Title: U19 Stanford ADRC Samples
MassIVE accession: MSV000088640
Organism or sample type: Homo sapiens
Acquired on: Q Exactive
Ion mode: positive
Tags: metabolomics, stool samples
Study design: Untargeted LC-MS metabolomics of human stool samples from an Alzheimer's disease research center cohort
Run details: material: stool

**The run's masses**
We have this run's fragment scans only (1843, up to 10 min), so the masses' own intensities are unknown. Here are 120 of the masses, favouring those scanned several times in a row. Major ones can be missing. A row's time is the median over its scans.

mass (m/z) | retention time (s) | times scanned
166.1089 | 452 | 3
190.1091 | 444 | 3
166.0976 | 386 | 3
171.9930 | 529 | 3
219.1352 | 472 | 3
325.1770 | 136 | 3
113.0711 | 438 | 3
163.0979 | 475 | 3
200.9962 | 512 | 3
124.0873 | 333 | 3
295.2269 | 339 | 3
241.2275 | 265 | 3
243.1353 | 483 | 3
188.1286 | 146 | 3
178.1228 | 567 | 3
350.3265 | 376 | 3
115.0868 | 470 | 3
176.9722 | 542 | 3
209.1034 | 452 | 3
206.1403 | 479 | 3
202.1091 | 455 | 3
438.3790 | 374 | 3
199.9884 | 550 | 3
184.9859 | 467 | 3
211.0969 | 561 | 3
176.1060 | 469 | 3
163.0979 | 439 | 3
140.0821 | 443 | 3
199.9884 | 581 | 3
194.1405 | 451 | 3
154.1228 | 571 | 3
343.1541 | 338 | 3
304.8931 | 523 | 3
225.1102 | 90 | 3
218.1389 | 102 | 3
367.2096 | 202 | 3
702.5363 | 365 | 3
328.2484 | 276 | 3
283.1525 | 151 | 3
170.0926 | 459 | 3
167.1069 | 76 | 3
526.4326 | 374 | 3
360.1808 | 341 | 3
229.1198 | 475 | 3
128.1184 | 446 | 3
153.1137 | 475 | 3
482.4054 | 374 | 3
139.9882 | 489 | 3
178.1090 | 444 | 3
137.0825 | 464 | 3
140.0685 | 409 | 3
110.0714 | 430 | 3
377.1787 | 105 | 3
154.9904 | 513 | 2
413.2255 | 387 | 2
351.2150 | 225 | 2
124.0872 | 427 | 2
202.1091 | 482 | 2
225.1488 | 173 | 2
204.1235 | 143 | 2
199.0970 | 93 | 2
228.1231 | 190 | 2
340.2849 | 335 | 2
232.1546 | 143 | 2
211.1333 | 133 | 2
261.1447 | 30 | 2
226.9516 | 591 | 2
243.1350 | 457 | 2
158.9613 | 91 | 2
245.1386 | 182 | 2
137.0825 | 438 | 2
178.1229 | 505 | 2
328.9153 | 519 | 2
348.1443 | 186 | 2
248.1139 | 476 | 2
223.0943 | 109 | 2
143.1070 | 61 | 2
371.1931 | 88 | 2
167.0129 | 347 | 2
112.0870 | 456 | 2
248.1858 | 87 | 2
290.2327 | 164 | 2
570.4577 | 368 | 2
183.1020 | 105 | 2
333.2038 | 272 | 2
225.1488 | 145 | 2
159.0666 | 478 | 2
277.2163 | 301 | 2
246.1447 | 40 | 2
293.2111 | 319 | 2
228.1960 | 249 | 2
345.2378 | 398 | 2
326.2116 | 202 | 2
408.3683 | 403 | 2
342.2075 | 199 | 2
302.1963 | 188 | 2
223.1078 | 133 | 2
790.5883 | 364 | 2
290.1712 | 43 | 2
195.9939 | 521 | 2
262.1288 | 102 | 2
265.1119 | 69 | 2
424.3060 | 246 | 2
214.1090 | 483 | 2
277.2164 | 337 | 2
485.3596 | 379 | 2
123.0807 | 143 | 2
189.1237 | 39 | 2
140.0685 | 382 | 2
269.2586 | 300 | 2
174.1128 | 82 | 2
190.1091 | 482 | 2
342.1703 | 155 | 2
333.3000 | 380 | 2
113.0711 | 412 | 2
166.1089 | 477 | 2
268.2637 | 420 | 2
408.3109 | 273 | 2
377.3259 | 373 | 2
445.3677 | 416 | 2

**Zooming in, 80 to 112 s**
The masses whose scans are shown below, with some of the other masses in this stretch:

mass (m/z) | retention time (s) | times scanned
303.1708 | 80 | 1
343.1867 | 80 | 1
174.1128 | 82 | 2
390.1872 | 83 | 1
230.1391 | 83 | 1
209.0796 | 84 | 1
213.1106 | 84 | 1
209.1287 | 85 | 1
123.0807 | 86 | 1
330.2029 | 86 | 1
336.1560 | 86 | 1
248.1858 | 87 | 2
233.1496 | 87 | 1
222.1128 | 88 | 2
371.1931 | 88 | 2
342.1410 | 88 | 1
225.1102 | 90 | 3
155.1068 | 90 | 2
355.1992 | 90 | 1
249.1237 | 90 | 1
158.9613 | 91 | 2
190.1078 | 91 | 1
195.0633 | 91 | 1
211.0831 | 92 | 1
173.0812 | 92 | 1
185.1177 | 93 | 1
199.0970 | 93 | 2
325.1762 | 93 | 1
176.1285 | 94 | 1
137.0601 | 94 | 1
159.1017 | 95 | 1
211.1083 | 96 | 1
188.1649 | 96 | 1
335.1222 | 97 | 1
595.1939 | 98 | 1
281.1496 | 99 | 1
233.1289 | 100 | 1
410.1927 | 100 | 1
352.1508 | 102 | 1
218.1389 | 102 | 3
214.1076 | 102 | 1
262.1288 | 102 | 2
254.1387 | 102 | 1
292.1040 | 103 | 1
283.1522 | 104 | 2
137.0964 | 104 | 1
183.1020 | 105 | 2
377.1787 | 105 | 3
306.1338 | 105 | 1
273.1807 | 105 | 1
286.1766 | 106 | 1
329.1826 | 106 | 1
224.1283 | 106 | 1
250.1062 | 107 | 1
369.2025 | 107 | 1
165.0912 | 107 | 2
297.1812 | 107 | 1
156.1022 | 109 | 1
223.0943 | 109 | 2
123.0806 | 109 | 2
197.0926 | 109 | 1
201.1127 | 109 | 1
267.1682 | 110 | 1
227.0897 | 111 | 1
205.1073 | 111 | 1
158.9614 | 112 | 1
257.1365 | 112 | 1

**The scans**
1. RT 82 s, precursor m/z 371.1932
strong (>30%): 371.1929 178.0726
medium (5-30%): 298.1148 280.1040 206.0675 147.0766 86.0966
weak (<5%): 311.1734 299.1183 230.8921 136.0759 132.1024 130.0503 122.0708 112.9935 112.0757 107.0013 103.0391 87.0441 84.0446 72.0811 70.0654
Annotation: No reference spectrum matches. No formula scored well. Small ions: 147.0766 C5H11N2O3+, 132.1024 C6H14NO2+, 130.0503 C5H8NO3+, 112.0757 C6H10NO+, 103.0391 C4H7O3+, 86.0966 C5H12N+, 84.0446 C4H6NO+, 70.0654 C4H8N+.

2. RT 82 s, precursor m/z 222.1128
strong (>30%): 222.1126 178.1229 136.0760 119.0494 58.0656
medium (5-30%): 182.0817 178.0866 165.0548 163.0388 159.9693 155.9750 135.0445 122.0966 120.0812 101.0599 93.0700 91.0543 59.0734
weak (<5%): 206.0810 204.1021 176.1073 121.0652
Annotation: The ion is C12H16NO3+.
Peak formulas, by exact mass: 222.1126: C12H16NO3+ (precursor); 206.0810: C11H12NO3+ (CH4 lost); 204.1021: C12H14NO2+ (H2O lost); 182.0817: C9H12NO3+ (C3H4 lost); 178.1229: C11H16NO+ (CO2 lost); 178.0866: C10H12NO2+ (C2H4O lost); 176.1073: C11H14NO+ (CH2O2 lost); 165.0548: C9H9O3+ (C3H7N lost); 163.0388: C9H7O3+ (C3H9N lost); 136.0760: C8H10NO+ (C4H6O2 lost); 135.0445: C8H7O2+ (C4H9NO lost); 122.0966: C8H12N+; 121.0652: C8H9O+; 120.0812: C8H10N+; 119.0494: C8H7O+; 101.0599: C5H9O2+; 93.0700: C7H9+; 91.0543: C7H7+; 58.0656: C3H8N+

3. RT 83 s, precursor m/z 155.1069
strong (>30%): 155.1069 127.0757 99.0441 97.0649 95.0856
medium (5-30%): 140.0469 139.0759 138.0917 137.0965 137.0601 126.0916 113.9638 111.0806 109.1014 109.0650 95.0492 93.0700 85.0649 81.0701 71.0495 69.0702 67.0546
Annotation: The ion is C9H15O2+.
Peak formulas, by exact mass: 155.1069: C9H15O2+ (precursor); 139.0759: C8H11O2+ (CH4 lost); 137.0965: C9H13O+ (H2O lost); 127.0757: C7H11O2+ (C2H4 lost); 111.0806: C7H11O+ (C2H4O lost); 109.1014: C8H13+ (CH2O2 lost); 109.0650: C7H9O+ (C2H6O lost); 99.0441: C5H7O2+ (C4H8 lost); 97.0649: C6H9O+ (C3H6O lost); 95.0856: C7H11+ (C2H4O2 lost); 95.0492: C6H7O+ (C3H8O lost); 93.0700: C7H9+ (C2H6O2 lost); 85.0649: C5H9O+ (C4H6O lost); 81.0701: C6H9+ (C3H6O2 lost); 71.0495: C4H7O+ (C5H8O lost); 69.0702: C5H9+ (C4H6O2 lost); 67.0546: C5H7+ (C4H8O2 lost)

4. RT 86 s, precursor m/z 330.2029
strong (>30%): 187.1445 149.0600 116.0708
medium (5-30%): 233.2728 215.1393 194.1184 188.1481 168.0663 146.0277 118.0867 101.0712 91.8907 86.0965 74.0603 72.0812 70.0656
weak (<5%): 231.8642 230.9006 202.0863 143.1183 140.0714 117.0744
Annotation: C15H28N3O5+; most likely C15H27N3O5 as [M+H]+. No structure assigned. Class: Carboxylic acids and derivatives.
Structure candidates for C15H27N3O5 [M+H]+, most likely first: Thr-Ile-Pro, CCC(C)C(NC(=O)C(N)C(C)O)C(=O)N1CCCC1C(=O)O (0.08); Thr-Leu-Pro, CC(C)CC(NC(=O)C(N)C(C)O)C(=O)N1CCCC1C(=O)O (0.04); not listed (0.88)
Peak formulas, by exact mass: 215.1393: C10H19N2O3+; 202.0863: C12H12NO2+; 194.1184: C11H16NO2+; 187.1445: C9H19N2O2+; 168.0663: C8H10NO3+; 149.0600: C9H9O2+; 143.1183: C7H15N2O+; 140.0714: C7H10NO2+; 118.0867: C5H12NO2+; 116.0708: C5H10NO2+; 101.0712: C4H9N2O+; 86.0965: C5H12N+; 74.0603: C3H8NO+; 72.0812: C4H10N+; 70.0656: C4H8N+

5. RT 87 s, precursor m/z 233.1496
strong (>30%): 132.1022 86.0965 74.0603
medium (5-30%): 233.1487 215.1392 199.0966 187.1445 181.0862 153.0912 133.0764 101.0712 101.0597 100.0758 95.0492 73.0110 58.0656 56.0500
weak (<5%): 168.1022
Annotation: The ion is C10H21N2O4+. Class: Carboxylic acids and derivatives.
Peak formulas, by exact mass: 233.1487: C10H21N2O4+ (precursor); 215.1392: C10H19N2O3+ (H2O lost); 187.1445: C9H19N2O2+ (CH2O2 lost); 168.1022: C9H14NO2+; 153.0912: C9H13O2+; 133.0764: C8H9N2+; 132.1022: C6H14NO2+; 101.0712: C4H9N2O+; 101.0597: C5H9O2+; 100.0758: C5H10NO+; 95.0492: C6H7O+; 86.0965: C5H12N+; 74.0603: C3H8NO+; 58.0656: C3H8N+; 56.0500: C3H6N+

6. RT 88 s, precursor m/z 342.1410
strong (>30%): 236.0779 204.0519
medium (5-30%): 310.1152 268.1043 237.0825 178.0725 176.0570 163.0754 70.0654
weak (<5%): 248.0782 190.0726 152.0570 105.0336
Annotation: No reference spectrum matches. No formula scored well. Small ions: 70.0654 C4H8N+.

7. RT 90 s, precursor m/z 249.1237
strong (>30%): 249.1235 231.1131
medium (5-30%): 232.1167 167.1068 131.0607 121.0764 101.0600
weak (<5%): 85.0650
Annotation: Ion formula probably C13H17N2O3+.
Peak formulas, by exact mass: 249.1235: C13H17N2O3+ (precursor); 231.1131: C13H15N2O2+ (H2O lost); 167.1068: C10H15O2+ (C3H2N2O lost); 131.0607: C8H7N2+; 121.0764: C7H9N2+; 101.0600: C5H9O2+; 85.0650: C5H9O+

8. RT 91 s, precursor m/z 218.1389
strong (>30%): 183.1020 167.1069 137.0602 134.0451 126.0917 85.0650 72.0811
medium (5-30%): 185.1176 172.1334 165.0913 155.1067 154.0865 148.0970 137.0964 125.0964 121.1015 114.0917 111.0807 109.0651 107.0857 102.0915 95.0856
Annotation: The ion is C10H20NO4+.
Peak formulas, by exact mass: 183.1020: C10H15O3+ (H2O + NH3 lost); 172.1334: C9H18NO2+ (CH2O2 lost); 165.0913: C10H13O2+ (2 H2O + NH3 lost); 155.1067: C9H15O2+ (CH5NO2 lost); 154.0865: C8H12NO2+; 148.0970: C6H14NO3+ (C4H6O lost); 137.0964: C9H13O+; 137.0602: C8H9O2+; 134.0451: C4H8NO4+ (C6H12 lost); 126.0917: C7H12NO+ (C3H8O3 lost); 125.0964: C8H13O+ (C2H7NO3 lost); 121.1015: C9H13+; 114.0917: C6H12NO+; 111.0807: C7H11O+; 109.0651: C7H9O+; 107.0857: C8H11+; 102.0915: C5H12NO+; 95.0856: C7H11+; 85.0650: C5H9O+; 72.0811: C4H10N+

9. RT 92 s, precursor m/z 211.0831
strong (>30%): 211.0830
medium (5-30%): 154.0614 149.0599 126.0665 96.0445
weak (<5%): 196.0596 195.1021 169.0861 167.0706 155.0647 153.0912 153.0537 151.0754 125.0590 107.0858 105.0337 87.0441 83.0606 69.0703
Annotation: C8H11N4O3+; most likely C8H10N4O3 as [M+H]+. No structure assigned. Class: Imidazopyrimidines.
Structure candidates for C8H10N4O3 [M+H]+, most likely first: 1,3,7-trimethyluric acid, Cn1c(=O)c2c(nc(O)n2C)n(C)c1=O (0.41); 1,7,9-trimethyl-3H-purine-2,6,8-trione, Cn1c(=O)[nH]c2c(c1=O)n(C)c(=O)n2C (0.12); 1,3,9-trimethyluric acid, Cn1c(=O)c2[nH]c(=O)n(C)c2n(C)c1=O (0.10); not listed (0.37)
Peak formulas, by exact mass: 211.0830: C8H11N4O3+ (precursor); 196.0596: C7H8N4O3+•; 154.0614: C6H8N3O2+ (C2H3NO lost); 153.0537: C6H7N3O2+•; 126.0665: C5H8N3O+ (C3H3NO2 lost); 96.0445: C5H6NO+; 87.0441: C4H7O2+; 83.0606: C4H7N2+; 69.0703: C5H9+

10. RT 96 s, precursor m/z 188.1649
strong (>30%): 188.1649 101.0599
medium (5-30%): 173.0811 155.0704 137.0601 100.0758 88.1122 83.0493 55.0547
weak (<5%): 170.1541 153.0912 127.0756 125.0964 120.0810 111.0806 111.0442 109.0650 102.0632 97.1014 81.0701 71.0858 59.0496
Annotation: C10H22NO2+; most likely C10H21NO2 as [M+H]+. No structure assigned.
Structure candidates for C10H21NO2 [M+H]+, most likely first: 5-(3-methylbutylamino)pentanoic acid, CC(C)CCNCCCCC(=O)O (0.06); 5-(pentylamino)pentanoic acid, CCCCCNCCCCC(=O)O (0.04); not listed (0.90)
Peak formulas, by exact mass: 188.1649: C10H22NO2+ (precursor); 170.1541: C10H20NO+ (H2O lost); 125.0964: C8H13O+; 111.0806: C7H11O+; 101.0599: C5H9O2+ (C5H13N lost); 100.0758: C5H10NO+ (C5H12O lost); 97.1014: C7H13+ (C3H9NO2 lost); 88.1122: C5H14N+; 83.0493: C5H7O+; 81.0701: C6H9+; 71.0858: C5H11+; 59.0496: C3H7O+; 55.0547: C4H7+

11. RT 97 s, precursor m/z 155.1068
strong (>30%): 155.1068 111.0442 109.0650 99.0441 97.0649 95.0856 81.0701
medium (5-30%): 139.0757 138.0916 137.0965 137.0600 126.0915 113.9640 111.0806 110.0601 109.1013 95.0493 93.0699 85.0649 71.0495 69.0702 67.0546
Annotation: The ion is C9H15O2+.
Peak formulas, by exact mass: 155.1068: C9H15O2+ (precursor); 139.0757: C8H11O2+ (CH4 lost); 137.0965: C9H13O+ (H2O lost); 111.0806: C7H11O+ (C2H4O lost); 111.0442: C6H7O2+ (C3H8 lost); 109.1013: C8H13+ (CH2O2 lost); 109.0650: C7H9O+ (C2H6O lost); 99.0441: C5H7O2+ (C4H8 lost); 97.0649: C6H9O+ (C3H6O lost); 95.0856: C7H11+ (C2H4O2 lost); 95.0493: C6H7O+ (C3H8O lost); 93.0699: C7H9+ (C2H6O2 lost); 85.0649: C5H9O+ (C4H6O lost); 81.0701: C6H9+ (C3H6O2 lost); 71.0495: C4H7O+ (C5H8O lost); 69.0702: C5H9+ (C4H6O2 lost); 67.0546: C5H7+ (C4H8O2 lost)

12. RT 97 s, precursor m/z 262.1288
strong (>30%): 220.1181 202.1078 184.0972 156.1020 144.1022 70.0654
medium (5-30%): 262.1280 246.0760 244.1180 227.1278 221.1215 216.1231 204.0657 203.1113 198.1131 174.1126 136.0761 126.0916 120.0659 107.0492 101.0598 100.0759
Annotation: C11H20NO6+; most likely C11H19NO6 as [M+H]+. No structure assigned. Class: Carboxylic acids and derivatives.
Peak formulas, by exact mass: 262.1280: C11H20NO6+ (precursor); 244.1180: C11H18NO5+ (H2O lost); 220.1181: C9H18NO5+ (C2H2O lost); 216.1231: C10H18NO4+ (CH2O2 lost); 202.1078: C9H16NO4+ (C2H4O2 lost); 198.1131: C10H16NO3+ (CH2O2 + H2O lost); 184.0972: C9H14NO3+ (C2H6O3 lost); 174.1126: C8H16NO3+ (C3H4O3 lost); 156.1020: C8H14NO2+; 144.1022: C7H14NO2+; 136.0761: C8H10NO+; 126.0916: C7H12NO+; 120.0659: C4H10NO3+; 107.0492: C7H7O+; 101.0598: C5H9O2+; 100.0759: C5H10NO+; 70.0654: C4H8N+

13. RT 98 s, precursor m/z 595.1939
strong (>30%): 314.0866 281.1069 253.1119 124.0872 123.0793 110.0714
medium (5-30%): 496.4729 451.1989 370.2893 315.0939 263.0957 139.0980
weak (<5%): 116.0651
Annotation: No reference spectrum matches. No formula scored well. Small ions: 139.0980 C6H11N4+, 124.0872 C6H10N3+, 110.0714 C5H8N3+.

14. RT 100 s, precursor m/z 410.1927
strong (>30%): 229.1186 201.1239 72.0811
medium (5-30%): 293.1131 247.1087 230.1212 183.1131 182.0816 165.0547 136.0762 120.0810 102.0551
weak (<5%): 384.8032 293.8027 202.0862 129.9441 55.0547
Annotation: C19H28N3O7+; most likely C19H27N3O7 as [M+H]+. No structure assigned. Class: Polypeptides.
Structure candidates for C19H27N3O7 [M+H]+, most likely first: Val-Glu-Tyr, CC(C)C(N)C(=O)NC(CCC(=O)O)C(=O)NC(Cc1ccc(O)cc1)C(=O)O (0.44); Glu-Val-Tyr, CC(C)C(NC(=O)C(N)CCC(=O)O)C(=O)NC(Cc1ccc(O)cc1)C(=O)O (0.05); not listed (0.51)
Peak formulas, by exact mass: 293.1131: C14H17N2O5+; 247.1087: C13H15N2O3+; 229.1186: C10H17N2O4+; 202.0862: C12H12NO2+; 201.1239: C9H17N2O3+; 183.1131: C9H15N2O2+; 182.0816: C9H12NO3+; 165.0547: C9H9O3+; 136.0762: C8H10NO+; 120.0810: C8H10N+; 102.0551: C4H8NO2+; 72.0811: C4H10N+; 55.0547: C4H7+

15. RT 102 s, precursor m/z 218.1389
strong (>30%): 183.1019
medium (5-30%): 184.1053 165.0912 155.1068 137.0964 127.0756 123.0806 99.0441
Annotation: C10H20NO4+; most likely C10H16O4 as [M+NH4]+. No structure assigned.
Structure candidates for C10H16O4 [M+NH4]+, most likely first: 6,9-dioxo-decanoic acid, CC(=O)CCC(=O)CCCCC(=O)O (0.18); not listed (0.82)
Peak formulas, by exact mass: 183.1019: C10H15O3+ (H2O + NH3 lost); 165.0912: C10H13O2+ (2 H2O + NH3 lost); 155.1068: C9H15O2+ (CH5NO2 lost); 137.0964: C9H13O+; 127.0756: C7H11O2+ (C3H9NO2 lost); 123.0806: C8H11O+; 99.0441: C5H7O2+

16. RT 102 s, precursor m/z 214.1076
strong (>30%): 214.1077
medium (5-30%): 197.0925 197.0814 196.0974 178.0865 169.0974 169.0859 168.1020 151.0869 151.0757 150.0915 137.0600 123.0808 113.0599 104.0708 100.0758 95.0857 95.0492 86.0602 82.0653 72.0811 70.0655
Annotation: C10H16NO4+; most likely C10H15NO4 as [M+H]+. No structure assigned.
Structure candidates for C10H15NO4 [M+H]+, most likely first: CC1(C)OC(=O)CC2C(C(=O)O)NCC21 (0.05); 2-amino-5-(3-hydroxy-5-oxocyclopenten-1-yl)pentanoic acid, NC(CCCC1=CC(O)CC1=O)C(=O)O (0.05); not listed (0.90)
Peak formulas, by exact mass: 214.1077: C10H16NO4+ (precursor); 197.0814: C10H13O4+ (NH3 lost); 196.0974: C10H14NO3+ (H2O lost); 178.0865: C10H12NO2+ (2 H2O lost); 169.0859: C9H13O3+ (CH3NO lost); 168.1020: C9H14NO2+ (CH2O2 lost); 151.0757: C9H11O2+ (CH5NO2 lost); 150.0915: C9H12NO+ (CH2O2 + H2O lost); 137.0600: C8H9O2+ (C2H7NO2 lost); 123.0808: C8H11O+ (C2H5NO3 lost); 113.0599: C6H9O2+; 104.0708: C4H10NO2+; 100.0758: C5H10NO+; 95.0857: C7H11+; 95.0492: C6H7O+; 86.0602: C4H8NO+; 82.0653: C5H8N+; 72.0811: C4H10N+; 70.0655: C4H8N+

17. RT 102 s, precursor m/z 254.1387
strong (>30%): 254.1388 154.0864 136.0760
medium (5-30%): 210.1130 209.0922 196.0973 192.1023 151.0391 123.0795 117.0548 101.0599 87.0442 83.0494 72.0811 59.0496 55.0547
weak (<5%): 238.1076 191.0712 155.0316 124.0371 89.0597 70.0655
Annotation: The ion is C13H20NO4+.
Peak formulas, by exact mass: 254.1388: C13H20NO4+ (precursor); 238.1076: C12H16NO4+ (CH4 lost); 210.1130: C11H16NO3+ (C2H4O lost); 196.0973: C10H14NO3+ (C3H6O lost); 192.1023: C11H14NO2+ (C2H6O2 lost); 191.0712: C11H11O3+; 154.0864: C8H12NO2+; 151.0391: C8H7O3+; 136.0760: C8H10NO+; 117.0548: C5H9O3+; 101.0599: C5H9O2+; 89.0597: C4H9O2+; 87.0442: C4H7O2+; 83.0494: C5H7O+; 72.0811: C4H10N+; 70.0655: C4H8N+; 59.0496: C3H7O+; 55.0547: C4H7+

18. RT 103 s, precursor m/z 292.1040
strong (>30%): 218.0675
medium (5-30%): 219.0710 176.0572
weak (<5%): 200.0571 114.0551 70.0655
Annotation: Ion formula probably C12H14N5O4+.
Peak formulas, by exact mass: 218.0675: C9H8N5O2+ (C3H6O2 lost); 200.0571: C9H6N5O+ (C3H8O3 lost); 176.0572: C7H6N5O+; 114.0551: C5H8NO2+; 70.0655: C4H8N+

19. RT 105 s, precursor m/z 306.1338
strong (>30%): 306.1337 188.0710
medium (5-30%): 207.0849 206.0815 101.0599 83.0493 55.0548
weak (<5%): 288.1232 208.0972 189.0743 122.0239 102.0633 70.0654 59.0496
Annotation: Ion formula probably C16H20NO5+.
Peak formulas, by exact mass: 306.1337: C16H20NO5+ (precursor); 288.1232: C16H18NO4+ (H2O lost); 208.0972: C11H14NO3+ (C5H6O2 lost); 206.0815: C11H12NO3+; 188.0710: C11H10NO2+; 122.0239: C6H4NO2+; 101.0599: C5H9O2+; 83.0493: C5H7O+; 70.0654: C4H8N+; 59.0496: C3H7O+; 55.0548: C4H7+

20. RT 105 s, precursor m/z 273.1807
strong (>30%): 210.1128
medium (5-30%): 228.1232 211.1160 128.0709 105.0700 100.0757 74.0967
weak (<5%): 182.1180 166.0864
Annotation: Ion formula probably C13H25N2O4+.
Peak formulas, by exact mass: 228.1232: C11H18NO4+ (C2H7N lost); 210.1128: C11H16NO3+; 182.1180: C10H16NO2+ (C3H9NO2 lost); 128.0709: C6H10NO2+; 105.0700: C8H9+; 100.0757: C5H10NO+; 74.0967: C4H12N+

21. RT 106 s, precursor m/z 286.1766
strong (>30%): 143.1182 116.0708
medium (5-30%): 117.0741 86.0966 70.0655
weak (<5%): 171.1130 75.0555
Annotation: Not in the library, but it fragments like H-Ile-Pro-OH (CCC(C)C(N)C(=O)N1CCCC1C(=O)O) offset by +57.0215 = +C2H3NO. So [M+H]+ of C13H23N3O4. The formula is firmer than the structure.
Peak formulas, by exact mass: 143.1182: C7H15N2O+; 116.0708: C5H10NO2+; 86.0966: C5H12N+; 70.0655: C4H8N+

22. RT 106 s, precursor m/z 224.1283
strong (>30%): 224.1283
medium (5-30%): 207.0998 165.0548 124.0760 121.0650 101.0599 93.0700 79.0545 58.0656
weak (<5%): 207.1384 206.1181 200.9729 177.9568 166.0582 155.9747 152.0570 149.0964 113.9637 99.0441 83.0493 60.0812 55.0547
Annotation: The ion is C12H18NO3+.
Peak formulas, by exact mass: 224.1283: C12H18NO3+ (precursor); 206.1181: C12H16NO2+ (H2O lost); 165.0548: C9H9O3+ (C3H9N lost); 149.0964: C10H13O+ (C2H5NO2 lost); 124.0760: C7H10NO+; 121.0650: C8H9O+; 101.0599: C5H9O2+; 99.0441: C5H7O2+; 93.0700: C7H9+; 83.0493: C5H7O+; 79.0545: C6H7+; 60.0812: C3H10N+; 58.0656: C3H8N+; 55.0547: C4H7+

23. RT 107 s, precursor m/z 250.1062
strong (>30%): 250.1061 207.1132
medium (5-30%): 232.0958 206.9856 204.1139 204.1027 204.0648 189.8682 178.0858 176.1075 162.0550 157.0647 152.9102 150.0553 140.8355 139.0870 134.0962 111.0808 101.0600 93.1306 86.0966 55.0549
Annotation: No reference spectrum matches. No formula scored well. Mass differences fit H2O to 232.0958, C2H6O to 204.0648. Small ions: 139.0870 C7H11N2O+, 134.0962 C9H12N+, 111.0808 C7H11O+, 101.0600 C5H9O2+, 86.0966 C5H12N+, 55.0549 C4H7+.

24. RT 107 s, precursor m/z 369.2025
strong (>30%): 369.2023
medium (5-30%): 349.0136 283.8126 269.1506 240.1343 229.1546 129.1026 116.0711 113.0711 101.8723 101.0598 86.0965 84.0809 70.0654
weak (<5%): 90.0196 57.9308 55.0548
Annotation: Ion formula probably C18H29N2O6+. Another ion of the same compound would help confirm this.
Peak formulas, by exact mass: 369.2023: C18H29N2O6+ (precursor); 269.1506: C13H21N2O4+; 229.1546: C11H21N2O3+; 129.1026: C6H13N2O+; 116.0711: C5H10NO2+; 113.0711: C5H9N2O+; 101.0598: C5H9O2+; 90.0196: C2H4NO3+; 86.0965: C5H12N+; 84.0809: C5H10N+; 70.0654: C4H8N+; 55.0548: C4H7+

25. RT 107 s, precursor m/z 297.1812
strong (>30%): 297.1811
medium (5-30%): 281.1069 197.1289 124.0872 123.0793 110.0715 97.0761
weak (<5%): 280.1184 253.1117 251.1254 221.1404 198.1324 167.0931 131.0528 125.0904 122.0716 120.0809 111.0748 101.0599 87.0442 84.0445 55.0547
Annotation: The ion is C15H25N2O4+. A better scan would help confirm this.

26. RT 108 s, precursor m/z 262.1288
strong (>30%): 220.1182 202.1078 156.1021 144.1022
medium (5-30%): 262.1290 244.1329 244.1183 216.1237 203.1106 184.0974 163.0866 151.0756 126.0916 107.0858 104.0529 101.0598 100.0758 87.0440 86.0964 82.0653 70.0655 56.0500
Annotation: C11H20NO6+; most likely C11H19NO6 as [M+H]+. No structure assigned. Class: Carboxylic acids and derivatives.
Peak formulas, by exact mass: 262.1290: C11H20NO6+ (precursor); 244.1183: C11H18NO5+ (H2O lost); 220.1182: C9H18NO5+ (C2H2O lost); 216.1237: C10H18NO4+ (CH2O2 lost); 202.1078: C9H16NO4+ (C2H4O2 lost); 184.0974: C9H14NO3+ (C2H6O3 lost); 156.1021: C8H14NO2+; 151.0756: C9H11O2+; 144.1022: C7H14NO2+; 126.0916: C7H12NO+; 107.0858: C8H11+; 101.0598: C5H9O2+; 100.0758: C5H10NO+; 87.0440: C4H7O2+; 86.0964: C5H12N+; 82.0653: C5H8N+; 70.0655: C4H8N+; 56.0500: C3H6N+

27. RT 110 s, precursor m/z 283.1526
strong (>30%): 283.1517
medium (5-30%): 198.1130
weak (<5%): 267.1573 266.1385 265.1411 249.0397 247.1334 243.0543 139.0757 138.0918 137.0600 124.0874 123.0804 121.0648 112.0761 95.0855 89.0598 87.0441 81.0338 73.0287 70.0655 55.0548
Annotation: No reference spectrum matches. No formula scored well. Mass differences fit H2O to 265.1411. Small ions: 139.0757 C8H11O2+, 138.0918 C8H12NO+, 137.0600 C8H9O2+, 124.0874 C6H10N3+, 123.0804 C8H11O+, 121.0648 C8H9O+, 112.0761 C6H10NO+, 95.0855 C7H11+, 89.0598 C4H9O2+, 87.0441 C4H7O2+, 81.0338 C5H5O+, 73.0287 C3H5O2+, 70.0655 C4H8N+, 55.0548 C4H7+.

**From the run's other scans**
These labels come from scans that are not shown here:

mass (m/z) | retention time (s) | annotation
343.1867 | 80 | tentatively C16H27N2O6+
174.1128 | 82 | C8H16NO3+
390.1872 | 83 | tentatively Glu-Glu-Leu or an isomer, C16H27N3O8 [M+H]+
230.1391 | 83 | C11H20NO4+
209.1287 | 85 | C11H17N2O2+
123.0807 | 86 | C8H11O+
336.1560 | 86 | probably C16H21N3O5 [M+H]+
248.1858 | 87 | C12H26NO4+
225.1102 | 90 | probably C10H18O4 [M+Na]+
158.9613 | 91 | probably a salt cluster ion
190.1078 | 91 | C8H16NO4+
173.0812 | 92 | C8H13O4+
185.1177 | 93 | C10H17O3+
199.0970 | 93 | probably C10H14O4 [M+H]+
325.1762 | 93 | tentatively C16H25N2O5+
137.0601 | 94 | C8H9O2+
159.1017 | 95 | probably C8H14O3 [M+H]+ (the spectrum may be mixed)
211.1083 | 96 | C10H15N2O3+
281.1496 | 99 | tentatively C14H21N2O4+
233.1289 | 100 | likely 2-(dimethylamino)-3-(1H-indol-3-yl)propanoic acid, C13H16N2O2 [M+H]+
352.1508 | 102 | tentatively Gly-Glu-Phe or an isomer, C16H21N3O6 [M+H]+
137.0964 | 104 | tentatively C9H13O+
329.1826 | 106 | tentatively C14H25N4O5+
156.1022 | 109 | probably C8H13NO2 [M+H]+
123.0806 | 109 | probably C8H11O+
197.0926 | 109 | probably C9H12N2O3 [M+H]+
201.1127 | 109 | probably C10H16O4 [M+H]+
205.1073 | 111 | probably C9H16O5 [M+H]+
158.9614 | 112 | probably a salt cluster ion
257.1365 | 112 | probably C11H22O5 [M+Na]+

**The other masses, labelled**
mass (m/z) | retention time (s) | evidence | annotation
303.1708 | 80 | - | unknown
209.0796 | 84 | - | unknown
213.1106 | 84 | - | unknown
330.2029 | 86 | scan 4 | probably C15H27N3O5 [M+H]+
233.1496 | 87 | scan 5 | C10H21N2O4+
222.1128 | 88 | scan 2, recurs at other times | C12H16NO3+ (perhaps background, or a peak's tail)
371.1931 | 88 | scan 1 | unknown
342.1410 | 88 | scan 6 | unknown
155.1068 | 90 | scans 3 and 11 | C9H15O2+
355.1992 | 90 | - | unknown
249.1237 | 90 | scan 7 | tentatively C13H17N2O3+
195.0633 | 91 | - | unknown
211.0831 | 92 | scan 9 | probably C8H10N4O3 [M+H]+
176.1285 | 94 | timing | probably [M+NH4]+ of the molecule that gives 159.1017 (C8H14O3)
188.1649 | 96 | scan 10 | probably C10H21NO2 [M+H]+
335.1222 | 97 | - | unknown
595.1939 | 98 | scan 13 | unknown
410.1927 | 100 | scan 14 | probably C19H27N3O7 [M+H]+
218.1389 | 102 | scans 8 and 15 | probably C10H16O4 [M+NH4]+
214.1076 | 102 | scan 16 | probably C10H15NO4 [M+H]+
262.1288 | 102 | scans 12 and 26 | probably C11H19NO6 [M+H]+
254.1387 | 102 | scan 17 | C13H20NO4+
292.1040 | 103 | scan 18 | tentatively C12H14N5O4+
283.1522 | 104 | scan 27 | unknown
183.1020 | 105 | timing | probably [M+H-H2O]+ of the molecule that gives 218.1389 (C10H16O4)
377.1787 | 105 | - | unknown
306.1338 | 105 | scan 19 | tentatively C16H20NO5+
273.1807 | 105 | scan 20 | tentatively C13H25N2O4+
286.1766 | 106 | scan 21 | probably C13H23N3O4 [M+H]+
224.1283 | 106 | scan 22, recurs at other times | C12H18NO3+ (perhaps background, or a peak's tail)
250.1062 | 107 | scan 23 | unknown
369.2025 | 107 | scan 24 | tentatively C18H29N2O6+
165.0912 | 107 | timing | probably [M+H-2H2O]+ of the molecule that gives 201.1127 (C10H16O4)
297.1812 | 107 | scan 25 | probably C15H25N2O4+
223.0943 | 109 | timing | probably [M+Na]+ of the molecule that gives 201.1127 (C10H16O4)
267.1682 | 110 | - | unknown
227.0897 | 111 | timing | probably [M+Na]+ of the molecule that gives 205.1073 (C9H16O5)

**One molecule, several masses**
- At 95 s, 2 masses probably come from one molecule, C8H14O3: 159.1017 [M+H]+ and 176.1285 [M+NH4]+.
- At 102 s, 2 masses probably come from one molecule, C10H16O4: 218.1389 [M+NH4]+ and 183.1020 [M+H-H2O]+.
- At 109 s, 3 masses probably come from one molecule, C10H16O4: 201.1127 [M+H]+, 223.0943 [M+Na]+ and 165.0912 [M+H-2H2O]+.
- At 111 s, 2 masses probably come from one molecule, C9H16O5: 205.1073 [M+H]+ and 227.0897 [M+Na]+.